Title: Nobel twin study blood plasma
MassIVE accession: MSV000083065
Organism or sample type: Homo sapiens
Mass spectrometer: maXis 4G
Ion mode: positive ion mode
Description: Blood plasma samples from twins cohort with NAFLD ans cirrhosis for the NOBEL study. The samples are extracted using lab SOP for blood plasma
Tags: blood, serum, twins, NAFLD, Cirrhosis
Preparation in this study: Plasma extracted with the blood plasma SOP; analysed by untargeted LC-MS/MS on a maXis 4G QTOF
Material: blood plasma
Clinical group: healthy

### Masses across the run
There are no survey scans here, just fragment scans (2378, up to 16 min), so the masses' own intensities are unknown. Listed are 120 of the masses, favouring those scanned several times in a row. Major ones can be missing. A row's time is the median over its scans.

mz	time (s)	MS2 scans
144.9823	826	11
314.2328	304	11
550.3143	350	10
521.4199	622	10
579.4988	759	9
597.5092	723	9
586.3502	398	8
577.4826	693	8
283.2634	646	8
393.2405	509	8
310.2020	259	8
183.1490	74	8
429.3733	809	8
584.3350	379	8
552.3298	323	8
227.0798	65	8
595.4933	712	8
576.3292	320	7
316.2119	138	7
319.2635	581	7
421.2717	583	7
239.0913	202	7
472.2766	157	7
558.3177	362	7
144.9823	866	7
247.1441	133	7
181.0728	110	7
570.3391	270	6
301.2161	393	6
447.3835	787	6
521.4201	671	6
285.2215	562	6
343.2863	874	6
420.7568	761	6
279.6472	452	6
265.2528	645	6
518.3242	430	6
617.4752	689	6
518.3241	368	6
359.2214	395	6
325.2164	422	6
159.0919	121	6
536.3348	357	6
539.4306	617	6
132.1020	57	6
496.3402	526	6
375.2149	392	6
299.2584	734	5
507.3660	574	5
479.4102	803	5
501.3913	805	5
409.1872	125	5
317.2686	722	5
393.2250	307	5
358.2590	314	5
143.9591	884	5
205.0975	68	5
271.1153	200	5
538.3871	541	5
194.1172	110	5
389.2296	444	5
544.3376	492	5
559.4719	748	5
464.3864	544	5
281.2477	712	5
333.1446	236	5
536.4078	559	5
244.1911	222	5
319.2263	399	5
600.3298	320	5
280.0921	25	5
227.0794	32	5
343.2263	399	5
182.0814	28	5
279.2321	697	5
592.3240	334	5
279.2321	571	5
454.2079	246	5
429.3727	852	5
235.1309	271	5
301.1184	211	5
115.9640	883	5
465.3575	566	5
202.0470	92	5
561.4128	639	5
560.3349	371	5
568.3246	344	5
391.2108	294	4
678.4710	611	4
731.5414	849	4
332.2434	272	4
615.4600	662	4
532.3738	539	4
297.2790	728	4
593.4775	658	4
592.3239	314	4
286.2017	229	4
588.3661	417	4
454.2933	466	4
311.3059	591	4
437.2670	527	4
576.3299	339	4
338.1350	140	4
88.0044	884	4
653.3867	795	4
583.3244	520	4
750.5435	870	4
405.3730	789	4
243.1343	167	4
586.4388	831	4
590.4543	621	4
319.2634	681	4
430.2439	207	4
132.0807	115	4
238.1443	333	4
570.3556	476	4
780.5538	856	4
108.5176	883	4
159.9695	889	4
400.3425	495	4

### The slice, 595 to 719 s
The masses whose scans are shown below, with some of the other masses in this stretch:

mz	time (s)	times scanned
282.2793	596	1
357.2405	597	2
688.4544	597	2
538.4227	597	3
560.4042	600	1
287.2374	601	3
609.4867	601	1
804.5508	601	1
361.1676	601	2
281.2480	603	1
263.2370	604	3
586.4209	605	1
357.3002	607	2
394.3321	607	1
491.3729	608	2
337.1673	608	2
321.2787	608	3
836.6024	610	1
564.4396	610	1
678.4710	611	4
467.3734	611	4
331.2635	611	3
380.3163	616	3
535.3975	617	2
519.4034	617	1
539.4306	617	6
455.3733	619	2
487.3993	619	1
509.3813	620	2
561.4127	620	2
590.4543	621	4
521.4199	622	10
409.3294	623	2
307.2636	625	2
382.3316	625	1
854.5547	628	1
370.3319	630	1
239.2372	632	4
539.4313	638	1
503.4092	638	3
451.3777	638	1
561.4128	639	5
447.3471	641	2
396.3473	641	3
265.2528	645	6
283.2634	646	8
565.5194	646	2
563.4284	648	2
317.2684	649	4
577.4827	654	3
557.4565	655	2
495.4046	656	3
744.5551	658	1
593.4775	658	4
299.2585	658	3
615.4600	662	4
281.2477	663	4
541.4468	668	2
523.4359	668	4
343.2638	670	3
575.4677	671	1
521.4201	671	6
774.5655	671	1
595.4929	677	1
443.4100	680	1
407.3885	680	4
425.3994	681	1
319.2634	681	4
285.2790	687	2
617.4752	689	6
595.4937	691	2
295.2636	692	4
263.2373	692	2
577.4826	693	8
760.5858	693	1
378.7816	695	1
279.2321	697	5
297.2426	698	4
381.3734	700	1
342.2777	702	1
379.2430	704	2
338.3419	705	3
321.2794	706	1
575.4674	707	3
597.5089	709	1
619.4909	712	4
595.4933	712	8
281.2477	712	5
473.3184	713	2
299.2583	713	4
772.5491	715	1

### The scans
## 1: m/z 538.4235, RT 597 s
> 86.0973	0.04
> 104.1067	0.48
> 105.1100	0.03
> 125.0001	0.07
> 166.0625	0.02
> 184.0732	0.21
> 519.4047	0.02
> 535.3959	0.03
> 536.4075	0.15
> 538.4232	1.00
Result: Assigned ions: 184.0732 C5H15NO4P+, 104.1067 C5H14NO+. Tentatively the lipid LPC O-20:0 (C28H60NO6P, [M+H]+). (p = 0.67)

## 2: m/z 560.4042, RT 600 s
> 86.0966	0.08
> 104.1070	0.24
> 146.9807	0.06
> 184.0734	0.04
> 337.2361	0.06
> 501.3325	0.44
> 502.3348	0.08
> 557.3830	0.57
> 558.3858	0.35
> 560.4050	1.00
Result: Comes out with scan 1, and together they fit one molecule, C28H60NO6P, as [M+H]+ there and [M+Na]+ here. The ion is then C28H60NNaO6P+.

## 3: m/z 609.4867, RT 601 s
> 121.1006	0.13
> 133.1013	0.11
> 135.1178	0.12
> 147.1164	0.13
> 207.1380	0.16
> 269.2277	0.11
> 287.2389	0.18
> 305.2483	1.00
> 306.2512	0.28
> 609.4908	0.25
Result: Fragments: 305.2483 C20H33O2+, 207.1380 C13H19O2+. Composition C40H65O4+; not identified further. (p = 1.00) Likely class: Fatty Acyls.

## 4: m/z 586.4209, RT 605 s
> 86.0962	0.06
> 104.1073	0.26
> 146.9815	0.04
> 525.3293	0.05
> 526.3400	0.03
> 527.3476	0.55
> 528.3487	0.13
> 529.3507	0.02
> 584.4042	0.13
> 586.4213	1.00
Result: Losses from the precursor: C3H9N to 527.3476. Assigned ions: 527.3476 C27H53NaO6P+, 146.9815 C2H5NaO4P+, 104.1073 C5H14NO+, 86.0962 C5H12N+. Likely the lipid LPC O-22:1 (C30H62NO6P, [M+Na]+). (p = 0.76)

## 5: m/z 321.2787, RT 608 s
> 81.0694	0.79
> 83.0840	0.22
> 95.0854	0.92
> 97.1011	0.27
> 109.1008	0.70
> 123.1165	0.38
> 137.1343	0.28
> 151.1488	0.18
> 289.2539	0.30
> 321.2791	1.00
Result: Assigned ions: 109.1008 C8H13+, 95.0854 C7H11+, 81.0694 C6H9+. Likely formula C21H36O2 ([M+H]+, ion C21H37O2+). (p = 0.90) Likely class: Fatty Acyls.

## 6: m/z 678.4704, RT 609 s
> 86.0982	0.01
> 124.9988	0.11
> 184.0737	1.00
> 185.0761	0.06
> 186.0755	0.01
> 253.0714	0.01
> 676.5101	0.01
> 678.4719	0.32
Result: Composition C35H69NO9P+; not identified further. (p = 0.98) Likely class: Glycerophospholipids.

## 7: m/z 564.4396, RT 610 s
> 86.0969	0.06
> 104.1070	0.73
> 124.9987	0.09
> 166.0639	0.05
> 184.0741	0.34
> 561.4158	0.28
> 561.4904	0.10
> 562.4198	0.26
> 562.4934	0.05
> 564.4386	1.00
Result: Comes out with scan 4, and together they fit one molecule, C30H62NO6P, as [M+Na]+ there and [M+H]+ here. Peaks explained: 184.0741 C5H15NO4P+, 104.1070 C5H14NO+, 86.0969 C5H12N+. Likely the lipid LPC O-22:1 (C30H62NO6P, [M+H]+). (p = 0.74)

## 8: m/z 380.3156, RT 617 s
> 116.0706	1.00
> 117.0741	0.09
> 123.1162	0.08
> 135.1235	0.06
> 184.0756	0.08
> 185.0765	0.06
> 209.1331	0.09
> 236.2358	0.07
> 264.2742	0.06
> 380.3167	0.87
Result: Peaks explained: 209.1331 C16H17+, 123.1162 C9H15+, 116.0706 C5H10NO2+. Likely formula C23H41NO3 ([M+H]+, ion C23H42NO3+). (p = 0.94)

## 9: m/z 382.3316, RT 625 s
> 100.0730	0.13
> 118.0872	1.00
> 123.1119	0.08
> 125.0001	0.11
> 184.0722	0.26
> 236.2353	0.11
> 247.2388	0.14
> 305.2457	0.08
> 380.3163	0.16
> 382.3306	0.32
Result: Likely formula C23H43NO3 ([M+H]+, ion C23H44NO3+). (p = 0.91) Likely class: Carboxylic acids and derivatives.

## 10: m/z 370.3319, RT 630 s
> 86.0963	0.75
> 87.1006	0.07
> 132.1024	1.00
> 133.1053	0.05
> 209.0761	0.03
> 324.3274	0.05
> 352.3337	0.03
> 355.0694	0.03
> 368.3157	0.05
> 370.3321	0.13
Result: Assigned ions: 324.3274 C21H42NO+, 132.1024 C6H14NO2+, 86.0963 C5H12N+. Likely formula C22H43NO3 ([M+H]+, ion C22H44NO3+). (p = 0.96) Likely class: Carboxylic acids and derivatives.

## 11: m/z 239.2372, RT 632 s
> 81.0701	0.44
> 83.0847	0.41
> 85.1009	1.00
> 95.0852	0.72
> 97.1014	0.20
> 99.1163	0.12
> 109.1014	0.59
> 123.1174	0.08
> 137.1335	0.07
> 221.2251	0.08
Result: Assigned ions: 109.1014 C8H13+, 95.0852 C7H11+, 85.1009 C6H13+. Composition C16H31O+; not identified further. (p = 1.00)

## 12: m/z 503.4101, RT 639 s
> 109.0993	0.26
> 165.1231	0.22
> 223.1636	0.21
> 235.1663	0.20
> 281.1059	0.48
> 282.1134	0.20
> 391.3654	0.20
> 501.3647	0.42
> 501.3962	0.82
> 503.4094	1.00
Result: Best ion formula, uncertain: C32H55O4+. Much of the strong signal is not assigned to this ion.

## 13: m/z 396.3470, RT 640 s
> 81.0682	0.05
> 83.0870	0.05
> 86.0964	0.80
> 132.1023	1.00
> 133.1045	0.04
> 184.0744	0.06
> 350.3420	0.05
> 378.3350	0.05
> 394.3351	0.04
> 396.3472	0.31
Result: Likely the lipid FA 18:1 amide of leucine (C24H45NO3, [M+H]+). A better scan would help confirm this. (p = 0.77)

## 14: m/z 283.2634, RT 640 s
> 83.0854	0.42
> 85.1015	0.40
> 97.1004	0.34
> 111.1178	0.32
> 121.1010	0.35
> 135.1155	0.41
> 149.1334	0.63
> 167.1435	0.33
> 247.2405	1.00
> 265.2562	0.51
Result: Fragment formulas: 149.1334 C11H17+, 121.1010 C9H13+, 85.1015 C6H13+, 83.0854 C6H11+. Composition C18H35O2+; not identified further. (p = 1.00)

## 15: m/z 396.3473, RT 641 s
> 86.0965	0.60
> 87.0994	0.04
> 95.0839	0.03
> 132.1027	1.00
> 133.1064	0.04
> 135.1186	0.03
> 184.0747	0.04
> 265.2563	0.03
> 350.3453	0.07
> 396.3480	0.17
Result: Likely the lipid FA 18:1 amide of leucine (C24H45NO3, [M+H]+). A better scan would help confirm this. (p = 0.77)

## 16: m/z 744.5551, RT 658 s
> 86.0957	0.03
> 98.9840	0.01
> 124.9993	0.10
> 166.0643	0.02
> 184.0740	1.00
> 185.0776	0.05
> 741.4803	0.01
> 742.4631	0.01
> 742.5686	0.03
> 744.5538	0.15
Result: Peaks explained: 184.0740 C5H15NO4P+, 124.9993 C2H6O4P+. Composition C41H79NO8P+; not identified further. (p = 1.00) Likely class: Glycerophospholipids.

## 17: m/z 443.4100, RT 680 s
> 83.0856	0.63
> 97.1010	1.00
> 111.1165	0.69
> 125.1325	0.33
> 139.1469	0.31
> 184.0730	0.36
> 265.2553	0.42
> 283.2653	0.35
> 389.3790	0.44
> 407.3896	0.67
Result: Losses from the precursor: 2 H2O to 407.3896, 3 H2O to 389.3790. Tentative formulas, best first: C27H55O4+, score 0.84. The first would be C27H54O4 as [M+H]+. Assuming C27H55O4+: peaks explained: 407.3896 C27H51O2+, 111.1165 C8H15+, 97.1010 C7H13+.

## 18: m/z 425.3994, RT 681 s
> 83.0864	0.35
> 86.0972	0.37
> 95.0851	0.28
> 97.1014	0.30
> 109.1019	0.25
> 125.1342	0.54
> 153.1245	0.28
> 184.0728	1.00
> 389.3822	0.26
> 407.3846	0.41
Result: By mass alone: 97.1014 C7H13+, 95.0851 C7H11+.

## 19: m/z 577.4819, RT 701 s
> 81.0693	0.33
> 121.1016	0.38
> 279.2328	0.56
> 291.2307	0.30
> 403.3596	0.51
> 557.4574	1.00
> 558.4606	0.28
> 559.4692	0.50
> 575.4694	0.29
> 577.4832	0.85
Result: Fragments: 279.2328 C18H31O2+, 121.1016 C9H13+, 81.0693 C6H9+. Best ion formula, uncertain: C36H65O5+.

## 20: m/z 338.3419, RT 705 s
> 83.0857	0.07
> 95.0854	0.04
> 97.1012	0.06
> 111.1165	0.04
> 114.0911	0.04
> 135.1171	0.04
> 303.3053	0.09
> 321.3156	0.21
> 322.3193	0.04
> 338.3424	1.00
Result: Assigned product ions: 321.3156 C22H41O+, 303.3053 C22H39+, 83.0857 C6H11+. [M+H]+ of FA 22:1 amide, C22H43NO; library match, given at the level the spectrum supports. (fatty acid amide)

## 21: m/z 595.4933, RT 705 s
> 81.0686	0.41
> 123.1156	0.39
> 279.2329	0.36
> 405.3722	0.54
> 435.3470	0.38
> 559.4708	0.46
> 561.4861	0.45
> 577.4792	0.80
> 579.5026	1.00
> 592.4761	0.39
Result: Composition C36H67O6+; not identified further. A better scan would help confirm this.

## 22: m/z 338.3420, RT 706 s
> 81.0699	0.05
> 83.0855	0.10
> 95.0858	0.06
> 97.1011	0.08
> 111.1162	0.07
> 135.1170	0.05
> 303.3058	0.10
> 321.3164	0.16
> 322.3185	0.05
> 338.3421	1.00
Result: Losses from the precursor: NH3 to 321.3164, H2O + NH3 to 303.3058. Fragment formulas: 321.3164 C22H41O+, 303.3058 C22H39+, 97.1011 C7H13+, 83.0855 C6H11+. Tentatively the lipid FA 22:1 amide (C22H43NO, [M+H]+). (p = 0.50)

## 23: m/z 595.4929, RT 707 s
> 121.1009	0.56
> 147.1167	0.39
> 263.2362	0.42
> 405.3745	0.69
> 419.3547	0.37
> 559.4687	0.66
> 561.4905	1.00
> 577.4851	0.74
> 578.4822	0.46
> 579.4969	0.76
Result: Assigned product ions: 263.2362 C18H31O+, 147.1167 C11H15+, 121.1009 C9H13+. Best ion formula, uncertain: C36H67O6+.

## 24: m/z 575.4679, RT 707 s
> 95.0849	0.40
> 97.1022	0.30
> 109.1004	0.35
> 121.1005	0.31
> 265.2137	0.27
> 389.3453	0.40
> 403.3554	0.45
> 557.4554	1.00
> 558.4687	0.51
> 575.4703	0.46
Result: Best ion formula, uncertain: C36H63O5+. A better scan would help confirm this.

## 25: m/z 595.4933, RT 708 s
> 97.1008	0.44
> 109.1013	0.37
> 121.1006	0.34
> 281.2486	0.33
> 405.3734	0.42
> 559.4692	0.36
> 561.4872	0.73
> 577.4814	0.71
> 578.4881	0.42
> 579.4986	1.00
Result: Composition C36H67O6+; not identified further. A better scan would help confirm this. (p = 0.95)

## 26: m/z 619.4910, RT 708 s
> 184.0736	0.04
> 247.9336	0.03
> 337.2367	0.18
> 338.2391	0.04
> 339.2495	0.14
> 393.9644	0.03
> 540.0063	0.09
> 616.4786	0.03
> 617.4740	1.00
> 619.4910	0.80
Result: Best ion formula, uncertain: C36H68NaO6+. A better scan would help confirm this.

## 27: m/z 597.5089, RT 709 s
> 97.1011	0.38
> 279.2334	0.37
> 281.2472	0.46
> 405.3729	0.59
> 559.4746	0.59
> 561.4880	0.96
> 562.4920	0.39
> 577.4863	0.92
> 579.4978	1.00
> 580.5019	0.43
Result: Losses from the precursor: H2O to 579.4978, 2 H2O to 561.4880. Fragment formulas: 579.4978 C36H67O5+, 561.4880 C36H65O4+, 405.3729 C27H49O2+, 281.2472 C18H33O2+, 97.1011 C7H13+. Best ion formula, uncertain: C36H69O6+. (p = 0.76)

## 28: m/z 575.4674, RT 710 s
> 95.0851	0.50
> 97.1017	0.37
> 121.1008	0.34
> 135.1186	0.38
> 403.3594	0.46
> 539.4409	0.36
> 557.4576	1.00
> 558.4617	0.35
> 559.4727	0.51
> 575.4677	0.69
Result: Losses from the precursor: H2O to 557.4576. Best ion formula, uncertain: C36H63O5+. A better scan would help confirm this.

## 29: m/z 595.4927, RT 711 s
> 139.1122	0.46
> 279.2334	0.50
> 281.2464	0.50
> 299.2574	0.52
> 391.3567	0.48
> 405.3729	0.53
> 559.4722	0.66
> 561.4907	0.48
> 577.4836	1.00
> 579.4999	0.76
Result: Fragments: 577.4836 C36H65O5+, 559.4722 C36H63O4+, 405.3729 C27H49O2+, 299.2574 C18H35O3+. Composition C36H67O6+; not identified further. (p = 0.97)

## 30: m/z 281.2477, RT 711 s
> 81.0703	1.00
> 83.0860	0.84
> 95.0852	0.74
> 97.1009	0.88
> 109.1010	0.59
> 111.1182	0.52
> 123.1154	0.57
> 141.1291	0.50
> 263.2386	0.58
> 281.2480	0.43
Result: Composition C18H33O2+; not identified further.

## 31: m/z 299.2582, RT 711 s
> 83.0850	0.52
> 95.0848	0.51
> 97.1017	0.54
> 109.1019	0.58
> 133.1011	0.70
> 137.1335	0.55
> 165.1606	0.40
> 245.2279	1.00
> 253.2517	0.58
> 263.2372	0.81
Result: Losses from the precursor: 2 H2O to 263.2372, CH2O2 to 253.2517. By mass alone: 97.1017 C7H13+.

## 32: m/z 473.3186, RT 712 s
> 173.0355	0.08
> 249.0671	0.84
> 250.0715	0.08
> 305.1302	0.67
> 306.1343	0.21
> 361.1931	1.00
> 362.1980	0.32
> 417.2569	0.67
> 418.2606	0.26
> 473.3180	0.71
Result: Assigned ions: 361.1931 C21H30O3P+, 249.0671 C13H14O3P+. Likely formula C29H45O3P ([M+H]+, ion C29H46O3P+). (p = 0.93). Likely class: Benzene and substituted derivatives.
Possible structures for C29H45O3P [M+H]+ (probability): CC(C)(C)c1ccc(OP(C)(=O)Oc2ccc(C(C)(C)C)cc2C(C)(C)C)c(C(C)(C)C)c1 (0.25); bis(2,4-ditert-butylphenyl) methyl phosphite, COP(Oc1ccc(C(C)(C)C)cc1C(C)(C)C)Oc1ccc(C(C)(C)C)cc1C(C)(C)C (0.14); Cc1cc(C(C)(C)C)c(OP(O)Oc2ccc(C(C)(C)C)cc2C(C)(C)C)c(C(C)(C)C)c1 (0.11); other (0.50)

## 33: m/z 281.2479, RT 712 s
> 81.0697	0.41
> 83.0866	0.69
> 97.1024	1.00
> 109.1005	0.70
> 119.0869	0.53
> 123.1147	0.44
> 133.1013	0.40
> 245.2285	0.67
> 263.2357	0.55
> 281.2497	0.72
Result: By mass alone: 81.0697 C6H9+.

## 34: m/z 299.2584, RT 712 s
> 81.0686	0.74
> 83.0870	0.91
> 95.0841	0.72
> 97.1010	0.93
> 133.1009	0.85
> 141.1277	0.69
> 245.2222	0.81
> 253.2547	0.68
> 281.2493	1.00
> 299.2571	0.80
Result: Peaks explained: 141.1277 C9H17O+, 133.1009 C10H13+, 97.1010 C7H13+. Composition C18H35O3+; not identified further.

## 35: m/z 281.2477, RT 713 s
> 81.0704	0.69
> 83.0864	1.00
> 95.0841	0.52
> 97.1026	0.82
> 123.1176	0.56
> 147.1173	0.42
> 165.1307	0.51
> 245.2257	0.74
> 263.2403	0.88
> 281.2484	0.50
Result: Losses from the precursor: 2 H2O to 245.2257. Composition C18H33O2+; not identified further. A better scan would help confirm this.

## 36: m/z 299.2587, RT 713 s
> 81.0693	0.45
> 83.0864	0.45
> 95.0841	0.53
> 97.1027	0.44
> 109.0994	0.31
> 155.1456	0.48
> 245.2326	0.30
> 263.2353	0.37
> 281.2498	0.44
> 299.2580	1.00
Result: Assigned ions: 83.0864 C6H11+, 81.0693 C6H9+. Composition C18H35O3+; not identified further.

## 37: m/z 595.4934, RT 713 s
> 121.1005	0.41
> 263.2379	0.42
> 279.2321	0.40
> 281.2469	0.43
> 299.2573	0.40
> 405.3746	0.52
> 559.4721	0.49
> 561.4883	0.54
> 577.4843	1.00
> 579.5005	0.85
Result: Assigned product ions: 577.4843 C36H65O5+, 559.4721 C36H63O4+, 281.2469 C18H33O2+, 263.2379 C18H31O+. Composition C36H67O6+; not identified further. (p = 0.94)

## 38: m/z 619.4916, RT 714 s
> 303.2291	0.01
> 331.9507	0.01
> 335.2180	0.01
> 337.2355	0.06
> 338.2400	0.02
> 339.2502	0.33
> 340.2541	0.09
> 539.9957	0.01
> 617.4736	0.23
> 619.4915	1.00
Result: Best ion formula, uncertain: C36H68NaO6+. A better scan would help confirm this. (p = 0.81)

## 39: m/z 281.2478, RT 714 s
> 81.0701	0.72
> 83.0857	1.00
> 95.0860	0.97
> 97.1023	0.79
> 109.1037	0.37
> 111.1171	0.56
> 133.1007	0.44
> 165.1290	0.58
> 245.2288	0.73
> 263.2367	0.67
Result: Assigned ions: 95.0860 C7H11+, 83.0857 C6H11+. Composition C18H33O2+; not identified further. Possibly formed in the source. (p = 1.00)

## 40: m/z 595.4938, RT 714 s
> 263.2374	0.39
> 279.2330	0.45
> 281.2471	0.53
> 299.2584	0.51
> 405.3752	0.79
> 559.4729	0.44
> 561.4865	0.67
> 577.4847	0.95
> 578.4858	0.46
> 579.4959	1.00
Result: Losses from the precursor: H2O to 577.4847, 2 H2O to 559.4729. Assigned product ions: 577.4847 C36H65O5+, 299.2584 C18H35O3+, 281.2471 C18H33O2+. Best ion formula, uncertain: C36H67O6+. (p = 0.87)

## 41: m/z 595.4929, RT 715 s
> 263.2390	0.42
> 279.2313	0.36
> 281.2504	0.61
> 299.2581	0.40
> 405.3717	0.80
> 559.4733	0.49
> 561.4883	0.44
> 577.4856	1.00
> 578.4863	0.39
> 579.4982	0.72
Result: Losses from the precursor: 2 H2O to 559.4733. Peaks explained: 559.4733 C36H63O4+, 405.3717 C27H49O2+, 299.2581 C18H35O3+, 279.2313 C18H31O2+. Best ion formula, uncertain: C36H67O6+.

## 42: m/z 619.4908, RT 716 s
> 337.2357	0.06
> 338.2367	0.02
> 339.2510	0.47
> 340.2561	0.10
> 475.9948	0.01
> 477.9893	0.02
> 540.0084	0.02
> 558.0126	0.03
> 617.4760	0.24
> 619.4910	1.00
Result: Best ion formula, uncertain: C36H68NaO6+. A better scan would help confirm this. (p = 0.81)

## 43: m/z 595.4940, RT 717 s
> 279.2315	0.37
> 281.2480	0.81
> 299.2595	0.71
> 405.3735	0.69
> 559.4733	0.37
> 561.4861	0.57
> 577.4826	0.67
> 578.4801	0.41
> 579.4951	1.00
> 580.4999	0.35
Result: Losses from the precursor: H2O to 577.4826, 2 H2O to 559.4733. Assigned product ions: 577.4826 C36H65O5+, 559.4733 C36H63O4+, 405.3735 C27H49O2+, 281.2480 C18H33O2+. Likely formula C36H66O6 ([M+H]+, ion C36H67O6+). (p = 0.89)

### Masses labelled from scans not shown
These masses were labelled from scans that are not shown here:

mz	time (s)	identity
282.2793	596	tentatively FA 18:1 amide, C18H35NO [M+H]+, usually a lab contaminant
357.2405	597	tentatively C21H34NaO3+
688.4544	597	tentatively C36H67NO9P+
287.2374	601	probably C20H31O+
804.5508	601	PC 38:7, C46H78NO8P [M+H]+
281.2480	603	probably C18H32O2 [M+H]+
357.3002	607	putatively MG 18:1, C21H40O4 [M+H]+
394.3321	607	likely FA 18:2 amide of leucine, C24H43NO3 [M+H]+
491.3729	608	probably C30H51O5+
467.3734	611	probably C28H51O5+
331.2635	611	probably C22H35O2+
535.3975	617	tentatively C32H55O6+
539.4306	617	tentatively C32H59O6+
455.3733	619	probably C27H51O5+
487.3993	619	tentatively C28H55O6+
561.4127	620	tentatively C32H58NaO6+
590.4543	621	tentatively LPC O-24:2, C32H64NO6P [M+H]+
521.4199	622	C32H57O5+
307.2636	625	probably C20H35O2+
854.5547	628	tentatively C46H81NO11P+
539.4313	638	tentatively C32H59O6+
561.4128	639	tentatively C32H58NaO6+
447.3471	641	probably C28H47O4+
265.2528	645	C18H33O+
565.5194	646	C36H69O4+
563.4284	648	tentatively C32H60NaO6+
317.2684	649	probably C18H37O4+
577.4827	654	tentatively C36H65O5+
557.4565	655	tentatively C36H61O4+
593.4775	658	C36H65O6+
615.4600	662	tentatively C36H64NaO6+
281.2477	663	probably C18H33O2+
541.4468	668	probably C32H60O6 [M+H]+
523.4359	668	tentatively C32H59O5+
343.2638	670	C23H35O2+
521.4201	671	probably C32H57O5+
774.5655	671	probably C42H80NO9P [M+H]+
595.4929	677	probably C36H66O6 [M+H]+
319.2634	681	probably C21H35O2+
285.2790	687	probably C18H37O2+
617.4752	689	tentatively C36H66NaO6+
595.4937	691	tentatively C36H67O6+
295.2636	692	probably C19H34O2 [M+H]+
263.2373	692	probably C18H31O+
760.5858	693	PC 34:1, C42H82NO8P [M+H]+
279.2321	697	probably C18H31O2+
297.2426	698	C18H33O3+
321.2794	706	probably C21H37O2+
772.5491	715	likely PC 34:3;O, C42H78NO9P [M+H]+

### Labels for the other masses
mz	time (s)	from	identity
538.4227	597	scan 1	tentatively LPC O-20:0, C28H60NO6P [M+H]+
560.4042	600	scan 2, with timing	probably [M+Na]+ of the molecule that gives 538.4227 (tentatively LPC O-20:0)
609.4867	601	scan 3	C40H65O4+
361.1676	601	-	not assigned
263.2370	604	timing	probably [M+H-H2O]+ of the molecule that gives 281.2480 (C18H32O2)
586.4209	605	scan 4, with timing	probably [M+Na]+ of the molecule that gives 564.4396 (likely LPC O-22:1)
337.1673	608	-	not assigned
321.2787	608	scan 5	probably C21H36O2 [M+H]+
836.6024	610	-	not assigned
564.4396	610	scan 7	likely LPC O-22:1, C30H62NO6P [M+H]+
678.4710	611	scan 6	C35H69NO9P+
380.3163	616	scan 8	probably C23H41NO3 [M+H]+
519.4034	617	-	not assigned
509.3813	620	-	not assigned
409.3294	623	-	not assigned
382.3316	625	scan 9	probably C23H43NO3 [M+H]+
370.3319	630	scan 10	probably C22H43NO3 [M+H]+
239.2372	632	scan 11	C16H31O+
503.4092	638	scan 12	tentatively C32H55O4+ (the spectrum may be mixed)
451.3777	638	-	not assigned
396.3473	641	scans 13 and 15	likely FA 18:1 amide of leucine, C24H45NO3 [M+H]+
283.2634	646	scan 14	C18H35O2+
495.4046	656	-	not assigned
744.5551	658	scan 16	C41H79NO8P+
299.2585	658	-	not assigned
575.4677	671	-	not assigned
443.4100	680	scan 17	not assigned
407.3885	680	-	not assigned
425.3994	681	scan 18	not assigned
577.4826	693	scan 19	tentatively C36H65O5+
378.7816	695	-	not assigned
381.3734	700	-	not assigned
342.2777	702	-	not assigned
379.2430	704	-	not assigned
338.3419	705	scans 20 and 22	putatively FA 22:1 amide, C22H43NO [M+H]+, usually a lab contaminant
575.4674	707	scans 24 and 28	tentatively C36H63O5+
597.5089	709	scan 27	tentatively C36H69O6+
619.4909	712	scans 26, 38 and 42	tentatively C36H68NaO6+
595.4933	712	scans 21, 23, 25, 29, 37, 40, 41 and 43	probably C36H66O6 [M+H]+
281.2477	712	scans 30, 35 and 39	probably C18H33O2+
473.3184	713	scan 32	probably C29H45O3P [M+H]+
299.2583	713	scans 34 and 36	probably C18H35O3+

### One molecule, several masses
- At 597 s, 2 masses probably come from one molecule, tentatively LPC O-20:0 (C28H60NO6P): 538.4227 [M+H]+ and 560.4042 [M+Na]+.
- At 603 s, 2 masses probably come from one molecule, C18H32O2: 281.2480 [M+H]+ and 263.2370 [M+H-H2O]+.
- At 610 s, 2 masses probably come from one molecule, likely LPC O-22:1 (C30H62NO6P): 564.4396 [M+H]+ and 586.4209 [M+Na]+.